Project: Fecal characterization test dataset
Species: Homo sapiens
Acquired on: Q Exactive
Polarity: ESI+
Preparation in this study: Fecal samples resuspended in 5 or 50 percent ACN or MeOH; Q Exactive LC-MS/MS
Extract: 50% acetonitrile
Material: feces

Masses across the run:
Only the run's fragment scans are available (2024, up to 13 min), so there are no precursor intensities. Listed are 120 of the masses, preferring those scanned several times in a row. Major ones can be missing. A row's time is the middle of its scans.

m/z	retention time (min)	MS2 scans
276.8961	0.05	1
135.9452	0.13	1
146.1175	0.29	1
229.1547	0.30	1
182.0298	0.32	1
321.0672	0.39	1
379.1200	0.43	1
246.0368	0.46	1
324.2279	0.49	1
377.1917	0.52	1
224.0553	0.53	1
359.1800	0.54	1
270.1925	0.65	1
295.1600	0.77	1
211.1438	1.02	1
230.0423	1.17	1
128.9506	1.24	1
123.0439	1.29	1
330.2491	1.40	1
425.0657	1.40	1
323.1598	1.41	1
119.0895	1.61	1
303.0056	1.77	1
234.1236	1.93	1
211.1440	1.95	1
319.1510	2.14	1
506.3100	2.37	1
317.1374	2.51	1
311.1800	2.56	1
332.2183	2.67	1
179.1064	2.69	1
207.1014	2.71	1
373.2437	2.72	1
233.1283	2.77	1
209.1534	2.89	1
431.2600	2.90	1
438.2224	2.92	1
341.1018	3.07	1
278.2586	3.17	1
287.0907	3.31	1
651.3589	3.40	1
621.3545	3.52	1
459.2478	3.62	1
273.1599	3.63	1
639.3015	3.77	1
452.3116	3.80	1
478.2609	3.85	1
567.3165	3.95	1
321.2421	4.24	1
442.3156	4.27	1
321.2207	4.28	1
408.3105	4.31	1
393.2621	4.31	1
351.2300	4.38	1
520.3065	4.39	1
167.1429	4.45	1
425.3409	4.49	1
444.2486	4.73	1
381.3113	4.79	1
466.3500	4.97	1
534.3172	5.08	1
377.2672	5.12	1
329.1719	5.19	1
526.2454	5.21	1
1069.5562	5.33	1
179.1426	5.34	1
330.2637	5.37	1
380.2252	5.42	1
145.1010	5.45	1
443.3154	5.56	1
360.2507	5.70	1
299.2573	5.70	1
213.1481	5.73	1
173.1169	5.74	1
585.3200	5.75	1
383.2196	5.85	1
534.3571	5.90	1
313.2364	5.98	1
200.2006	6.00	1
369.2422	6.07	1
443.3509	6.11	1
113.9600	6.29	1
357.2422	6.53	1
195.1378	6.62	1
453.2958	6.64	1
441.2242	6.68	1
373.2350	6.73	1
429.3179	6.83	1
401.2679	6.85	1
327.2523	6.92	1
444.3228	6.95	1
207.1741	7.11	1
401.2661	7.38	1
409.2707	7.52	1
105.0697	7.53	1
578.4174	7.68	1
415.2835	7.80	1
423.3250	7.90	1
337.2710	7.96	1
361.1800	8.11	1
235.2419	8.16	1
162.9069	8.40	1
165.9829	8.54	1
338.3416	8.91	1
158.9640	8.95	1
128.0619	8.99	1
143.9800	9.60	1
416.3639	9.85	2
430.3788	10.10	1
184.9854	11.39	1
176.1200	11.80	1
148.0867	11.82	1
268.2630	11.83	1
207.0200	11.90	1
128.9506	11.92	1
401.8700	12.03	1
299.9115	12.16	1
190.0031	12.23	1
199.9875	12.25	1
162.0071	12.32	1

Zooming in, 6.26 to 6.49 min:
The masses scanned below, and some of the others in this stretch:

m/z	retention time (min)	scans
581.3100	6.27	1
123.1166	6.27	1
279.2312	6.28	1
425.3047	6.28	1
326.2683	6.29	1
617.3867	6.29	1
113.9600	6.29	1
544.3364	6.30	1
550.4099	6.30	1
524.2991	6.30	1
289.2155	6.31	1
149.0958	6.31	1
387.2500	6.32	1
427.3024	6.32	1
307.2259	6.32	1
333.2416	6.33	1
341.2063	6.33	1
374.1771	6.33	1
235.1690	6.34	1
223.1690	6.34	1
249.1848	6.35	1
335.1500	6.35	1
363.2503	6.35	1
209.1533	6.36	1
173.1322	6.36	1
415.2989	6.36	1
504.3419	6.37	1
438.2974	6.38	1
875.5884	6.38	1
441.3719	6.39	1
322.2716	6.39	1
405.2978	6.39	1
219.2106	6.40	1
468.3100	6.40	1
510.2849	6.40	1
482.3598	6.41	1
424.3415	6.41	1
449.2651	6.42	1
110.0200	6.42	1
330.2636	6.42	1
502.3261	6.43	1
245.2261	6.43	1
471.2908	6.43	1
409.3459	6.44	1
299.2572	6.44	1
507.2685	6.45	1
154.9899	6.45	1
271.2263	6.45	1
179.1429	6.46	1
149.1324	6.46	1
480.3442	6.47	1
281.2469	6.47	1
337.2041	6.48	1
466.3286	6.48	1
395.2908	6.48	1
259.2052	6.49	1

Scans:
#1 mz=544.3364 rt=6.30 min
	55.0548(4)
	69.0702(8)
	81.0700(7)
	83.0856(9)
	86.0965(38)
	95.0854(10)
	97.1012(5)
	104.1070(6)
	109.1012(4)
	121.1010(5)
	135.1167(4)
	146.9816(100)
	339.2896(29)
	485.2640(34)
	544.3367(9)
[M+Na]+ of LPC 18:1, C26H52NO7P.

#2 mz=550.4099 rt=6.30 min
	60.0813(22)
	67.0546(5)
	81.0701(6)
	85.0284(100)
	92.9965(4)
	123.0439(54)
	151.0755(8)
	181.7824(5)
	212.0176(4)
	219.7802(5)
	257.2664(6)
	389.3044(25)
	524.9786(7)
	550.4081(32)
Likely formula C32H55NO6 ([M+H]+, ion C32H56NO6+). Class: Fatty Acyls.
Chance of each structure for C32H55NO6 [M+H]+: C[N+](C)(C)CC(CC(=O)[O-])OC(=O)CCCCCCCCCCCCCCCCCCc1cc(O)cc(O)c1 (in silico) 23%; other 77%

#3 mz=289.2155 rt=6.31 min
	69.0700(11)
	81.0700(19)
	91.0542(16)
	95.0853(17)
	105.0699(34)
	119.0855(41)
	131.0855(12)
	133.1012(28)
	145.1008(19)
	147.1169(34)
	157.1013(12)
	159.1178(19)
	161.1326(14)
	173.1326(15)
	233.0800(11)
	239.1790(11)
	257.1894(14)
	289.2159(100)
The ion is C19H29O2+.

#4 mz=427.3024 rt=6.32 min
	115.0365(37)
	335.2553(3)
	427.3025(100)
Likely formula C22H44O6 ([M+Na]+, ion C22H44NaO6+).

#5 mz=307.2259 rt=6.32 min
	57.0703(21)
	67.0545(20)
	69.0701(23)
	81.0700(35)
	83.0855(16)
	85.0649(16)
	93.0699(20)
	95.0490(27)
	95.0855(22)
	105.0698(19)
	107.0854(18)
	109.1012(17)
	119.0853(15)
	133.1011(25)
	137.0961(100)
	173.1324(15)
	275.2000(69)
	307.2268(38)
The ion is C19H31O3+.

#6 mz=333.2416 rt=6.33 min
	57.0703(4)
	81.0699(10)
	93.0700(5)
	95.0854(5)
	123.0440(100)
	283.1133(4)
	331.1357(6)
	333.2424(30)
The ion is C21H33O3+.

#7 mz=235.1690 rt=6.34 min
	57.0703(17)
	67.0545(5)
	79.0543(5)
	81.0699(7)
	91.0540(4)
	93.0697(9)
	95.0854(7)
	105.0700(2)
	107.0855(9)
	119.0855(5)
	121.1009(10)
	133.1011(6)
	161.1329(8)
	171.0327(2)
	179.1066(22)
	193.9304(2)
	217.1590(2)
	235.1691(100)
The ion is C15H23O2+.

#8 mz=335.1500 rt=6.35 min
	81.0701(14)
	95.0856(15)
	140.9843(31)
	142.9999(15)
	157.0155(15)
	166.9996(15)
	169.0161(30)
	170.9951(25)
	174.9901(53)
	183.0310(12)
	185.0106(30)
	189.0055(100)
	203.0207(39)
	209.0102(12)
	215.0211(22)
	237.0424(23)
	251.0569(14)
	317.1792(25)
Reads as nickel adduct ion (NiC16H27N3O+). This scan alone may not settle the call.

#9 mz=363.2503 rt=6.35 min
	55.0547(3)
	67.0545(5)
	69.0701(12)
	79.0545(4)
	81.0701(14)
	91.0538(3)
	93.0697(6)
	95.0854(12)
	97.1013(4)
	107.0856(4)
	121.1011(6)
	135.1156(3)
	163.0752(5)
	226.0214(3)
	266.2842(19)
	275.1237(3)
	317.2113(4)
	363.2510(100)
Low-mass fragments fit 121.1011 C9H13+, 95.0854 C7H11+, 93.0697 C7H9+, 81.0701 C6H9+, 69.0701 C5H9+. Formula: undetermined. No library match.

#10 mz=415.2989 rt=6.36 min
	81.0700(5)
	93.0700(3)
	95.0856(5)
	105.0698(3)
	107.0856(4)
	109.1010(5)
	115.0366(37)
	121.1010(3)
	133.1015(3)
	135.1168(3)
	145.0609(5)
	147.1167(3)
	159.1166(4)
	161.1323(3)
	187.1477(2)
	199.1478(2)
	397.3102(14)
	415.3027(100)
Low-mass fragments fit 159.1166 C12H15+, 145.0609 C5H9N2O3+, 109.1010 C8H13+, 95.0856 C7H11+, 81.0700 C6H9+. Formula: undetermined. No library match.

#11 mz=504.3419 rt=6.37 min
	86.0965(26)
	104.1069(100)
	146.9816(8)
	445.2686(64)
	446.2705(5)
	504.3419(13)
Mass differences fit C3H9N to 445.2686. Tentatively the lipid LPC O-16:0 (C24H52NO6P, [M+Na]+).

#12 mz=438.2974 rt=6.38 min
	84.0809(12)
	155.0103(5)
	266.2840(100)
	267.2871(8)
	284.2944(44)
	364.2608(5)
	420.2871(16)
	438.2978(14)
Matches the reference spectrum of LPE O-16:1: C21H44NO6P, ion [M+H]+. (ether lysophosphatidylethanolamine)

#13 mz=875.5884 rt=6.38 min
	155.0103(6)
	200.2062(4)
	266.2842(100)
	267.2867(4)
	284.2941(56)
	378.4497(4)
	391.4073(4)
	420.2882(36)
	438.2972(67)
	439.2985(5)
Elutes with scan 12, and the two masses fit one molecule, C21H44NO6P, as [M+H]+ there and [2M+H]+ here. So this ion is probably C42H89N2O12P2+.

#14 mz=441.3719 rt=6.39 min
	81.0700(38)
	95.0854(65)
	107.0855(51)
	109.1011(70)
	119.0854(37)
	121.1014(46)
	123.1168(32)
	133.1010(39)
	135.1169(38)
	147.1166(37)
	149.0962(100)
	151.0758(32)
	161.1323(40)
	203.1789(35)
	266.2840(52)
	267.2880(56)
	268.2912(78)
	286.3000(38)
Low-mass fragments fit 149.0962 C10H13O+, 121.1014 C9H13+, 109.1011 C8H13+, 107.0855 C8H11+, 95.0854 C7H11+. Formula: undetermined. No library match.

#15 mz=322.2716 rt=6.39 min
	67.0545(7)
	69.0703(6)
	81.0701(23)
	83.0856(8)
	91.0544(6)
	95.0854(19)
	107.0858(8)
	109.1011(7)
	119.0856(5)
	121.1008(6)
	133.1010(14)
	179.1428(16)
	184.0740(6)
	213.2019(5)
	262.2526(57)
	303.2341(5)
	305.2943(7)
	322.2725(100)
Tentative composition C20H36NO2+.

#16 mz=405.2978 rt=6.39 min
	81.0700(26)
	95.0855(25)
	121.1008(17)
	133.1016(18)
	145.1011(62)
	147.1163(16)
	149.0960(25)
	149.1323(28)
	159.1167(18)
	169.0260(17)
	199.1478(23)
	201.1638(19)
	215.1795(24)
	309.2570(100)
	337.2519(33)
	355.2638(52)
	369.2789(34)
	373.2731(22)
C25H40O4, [M+H]+: methyl (3alpha)-3-hydroxy-12-oxocholan-24-oate or an isomer (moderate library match). COC(=O)CCC(C)C1CCC2C3CCC4CC(O)CCC4(C)C3CC(=O)C12C. Class: Lipids and lipid-like molecules > Steroids and steroid derivatives.

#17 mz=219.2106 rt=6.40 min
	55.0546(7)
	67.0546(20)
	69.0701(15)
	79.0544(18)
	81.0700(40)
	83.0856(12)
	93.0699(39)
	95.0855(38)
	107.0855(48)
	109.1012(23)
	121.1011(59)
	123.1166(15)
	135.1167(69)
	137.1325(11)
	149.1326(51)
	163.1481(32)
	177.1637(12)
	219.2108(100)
The ion is C16H27+.

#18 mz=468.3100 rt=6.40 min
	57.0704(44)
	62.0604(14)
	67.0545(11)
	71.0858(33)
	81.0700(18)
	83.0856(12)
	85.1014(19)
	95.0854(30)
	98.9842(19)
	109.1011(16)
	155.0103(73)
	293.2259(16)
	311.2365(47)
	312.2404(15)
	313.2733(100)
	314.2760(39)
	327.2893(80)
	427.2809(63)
Precursor ion composition C22H47NO7P+; no structure assigned.

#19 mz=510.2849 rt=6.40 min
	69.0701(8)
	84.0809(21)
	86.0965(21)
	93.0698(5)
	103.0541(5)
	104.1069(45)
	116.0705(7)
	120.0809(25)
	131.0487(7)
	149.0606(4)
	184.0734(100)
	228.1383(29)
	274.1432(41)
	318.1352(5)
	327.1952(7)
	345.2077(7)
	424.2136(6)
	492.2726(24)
The ion is best explained as C30H40NO6+.

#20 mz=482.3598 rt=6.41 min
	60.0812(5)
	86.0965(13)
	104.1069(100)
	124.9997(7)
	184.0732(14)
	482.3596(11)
Comes out with scan 11, and together they fit one molecule, C24H52NO6P, as [M+Na]+ there and [M+H]+ here. C24H52NO6P, seen as [M+H]+: LPC O-16:0. Compound class: ether lysophosphatidylcholine.

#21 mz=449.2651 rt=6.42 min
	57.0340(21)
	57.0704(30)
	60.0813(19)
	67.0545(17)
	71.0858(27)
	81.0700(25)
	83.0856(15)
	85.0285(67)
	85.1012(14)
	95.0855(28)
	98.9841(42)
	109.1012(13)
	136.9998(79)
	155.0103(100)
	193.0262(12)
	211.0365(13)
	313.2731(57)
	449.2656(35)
Low-mass fragments fit 95.0855 C7H11+, 85.0285 C4H5O2+, 81.0700 C6H9+, 71.0858 C5H11+, 57.0704 C4H9+. Commonly read as 85.0285 (the acylcarnitine marker), though other structures fit. Formula: undetermined. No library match.

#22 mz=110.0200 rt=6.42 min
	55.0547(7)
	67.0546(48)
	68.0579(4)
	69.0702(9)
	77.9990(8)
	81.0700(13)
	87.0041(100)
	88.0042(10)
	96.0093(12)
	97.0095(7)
Formula: undetermined. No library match.

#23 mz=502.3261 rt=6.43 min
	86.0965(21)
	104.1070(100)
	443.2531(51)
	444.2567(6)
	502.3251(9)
Mass differences fit C3H9N to 443.2531. Likely formula C24H50NO6P ([M+Na]+, ion C24H50NNaO6P+). Class: Glycerophospholipids.

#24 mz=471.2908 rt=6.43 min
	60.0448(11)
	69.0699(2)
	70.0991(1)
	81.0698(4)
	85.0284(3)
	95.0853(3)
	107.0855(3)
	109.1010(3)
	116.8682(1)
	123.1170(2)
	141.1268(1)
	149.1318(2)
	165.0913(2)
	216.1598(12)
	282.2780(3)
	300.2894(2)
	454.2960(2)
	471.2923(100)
Low-mass fragments fit 109.1010 C8H13+, 95.0853 C7H11+, 85.0284 C4H5O2+, 81.0698 C6H9+, 60.0448 C2H6NO+. Tentative formulas, best first: C20H43N2O10+ 0.56. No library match.

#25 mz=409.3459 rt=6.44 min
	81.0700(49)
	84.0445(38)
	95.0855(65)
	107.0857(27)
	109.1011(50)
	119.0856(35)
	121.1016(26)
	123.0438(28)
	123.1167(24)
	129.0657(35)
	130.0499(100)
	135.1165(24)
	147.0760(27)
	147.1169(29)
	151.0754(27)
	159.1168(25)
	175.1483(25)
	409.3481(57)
Tentative composition C29H45O+.

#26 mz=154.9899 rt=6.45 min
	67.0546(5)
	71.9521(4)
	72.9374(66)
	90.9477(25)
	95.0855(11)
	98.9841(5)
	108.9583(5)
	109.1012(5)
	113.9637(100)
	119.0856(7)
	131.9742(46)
Likely inorganic or metal-containing ion.

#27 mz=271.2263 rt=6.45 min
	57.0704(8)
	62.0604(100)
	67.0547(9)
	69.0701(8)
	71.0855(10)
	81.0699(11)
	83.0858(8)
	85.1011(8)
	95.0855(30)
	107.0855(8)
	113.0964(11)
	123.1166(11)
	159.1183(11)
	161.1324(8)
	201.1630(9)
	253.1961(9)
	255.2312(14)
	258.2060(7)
Tentative composition C16H31O3+. The call may need more than this one scan.

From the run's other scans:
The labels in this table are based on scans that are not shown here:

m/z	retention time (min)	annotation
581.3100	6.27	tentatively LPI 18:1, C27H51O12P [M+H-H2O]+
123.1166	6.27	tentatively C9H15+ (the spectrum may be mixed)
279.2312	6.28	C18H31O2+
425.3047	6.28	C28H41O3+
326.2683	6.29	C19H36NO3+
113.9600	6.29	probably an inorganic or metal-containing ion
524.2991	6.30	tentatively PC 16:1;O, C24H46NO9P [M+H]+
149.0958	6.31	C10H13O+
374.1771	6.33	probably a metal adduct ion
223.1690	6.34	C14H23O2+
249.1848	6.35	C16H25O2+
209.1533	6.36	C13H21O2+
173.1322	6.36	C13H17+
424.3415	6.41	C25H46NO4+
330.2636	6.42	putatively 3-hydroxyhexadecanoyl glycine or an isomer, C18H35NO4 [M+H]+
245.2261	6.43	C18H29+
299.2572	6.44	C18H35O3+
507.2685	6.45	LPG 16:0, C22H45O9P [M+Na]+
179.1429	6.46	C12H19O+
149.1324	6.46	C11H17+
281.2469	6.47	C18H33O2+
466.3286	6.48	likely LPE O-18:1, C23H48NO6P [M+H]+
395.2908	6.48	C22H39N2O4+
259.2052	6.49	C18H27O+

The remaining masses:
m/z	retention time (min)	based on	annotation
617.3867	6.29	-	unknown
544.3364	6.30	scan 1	LPC 18:1, C26H52NO7P [M+Na]+
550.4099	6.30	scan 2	probably C32H55NO6 [M+H]+
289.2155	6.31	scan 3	C19H29O2+
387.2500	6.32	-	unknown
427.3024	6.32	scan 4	probably C22H44O6 [M+Na]+
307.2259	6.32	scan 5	C19H31O3+
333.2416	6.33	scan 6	C21H33O3+
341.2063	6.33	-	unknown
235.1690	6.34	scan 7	C15H23O2+
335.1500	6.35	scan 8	probably a nickel adduct ion
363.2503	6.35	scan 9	unknown
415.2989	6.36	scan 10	unknown
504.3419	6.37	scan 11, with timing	probably [M+Na]+ of the molecule that gives 482.3598 (putatively LPC O-16:0)
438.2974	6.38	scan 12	putatively LPE O-16:1, C21H44NO6P [M+H]+
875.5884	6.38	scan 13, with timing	probably [2M+H]+ of the molecule that gives 438.2974 (putatively LPE O-16:1)
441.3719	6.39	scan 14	unknown
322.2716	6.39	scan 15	tentatively C20H36NO2+
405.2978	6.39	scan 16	tentatively methyl (3alpha)-3-hydroxy-12-oxocholan-24-oate or an isomer, C25H40O4 [M+H]+
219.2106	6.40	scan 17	C16H27+
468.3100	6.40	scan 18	C22H47NO7P+
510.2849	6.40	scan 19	C30H40NO6+
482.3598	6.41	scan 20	putatively LPC O-16:0, C24H52NO6P [M+H]+
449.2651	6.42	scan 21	unknown
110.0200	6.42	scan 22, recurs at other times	unknown (perhaps background, or a peak's tail)
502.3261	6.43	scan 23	probably C24H50NO6P [M+Na]+
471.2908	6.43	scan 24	unknown
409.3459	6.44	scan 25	tentatively C29H45O+
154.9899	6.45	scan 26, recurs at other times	probably an inorganic or metal-containing ion (perhaps background, or a peak's tail)
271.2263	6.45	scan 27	tentatively C16H31O3+
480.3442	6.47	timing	probably [M+H]+ of the molecule that gives 502.3261 (C24H50NO6P)
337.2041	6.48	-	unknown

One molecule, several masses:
- At 6.38 min, 2 masses probably come from one molecule, putatively LPE O-16:1 (C21H44NO6P): 438.2974 [M+H]+ and 875.5884 [2M+H]+.
- At 6.41 min, 2 masses probably come from one molecule, putatively LPC O-16:0 (C24H52NO6P): 482.3598 [M+H]+ and 504.3419 [M+Na]+.
- At 6.43 min, 2 masses probably come from one molecule, C24H50NO6P: 502.3261 [M+Na]+ and 480.3442 [M+H]+.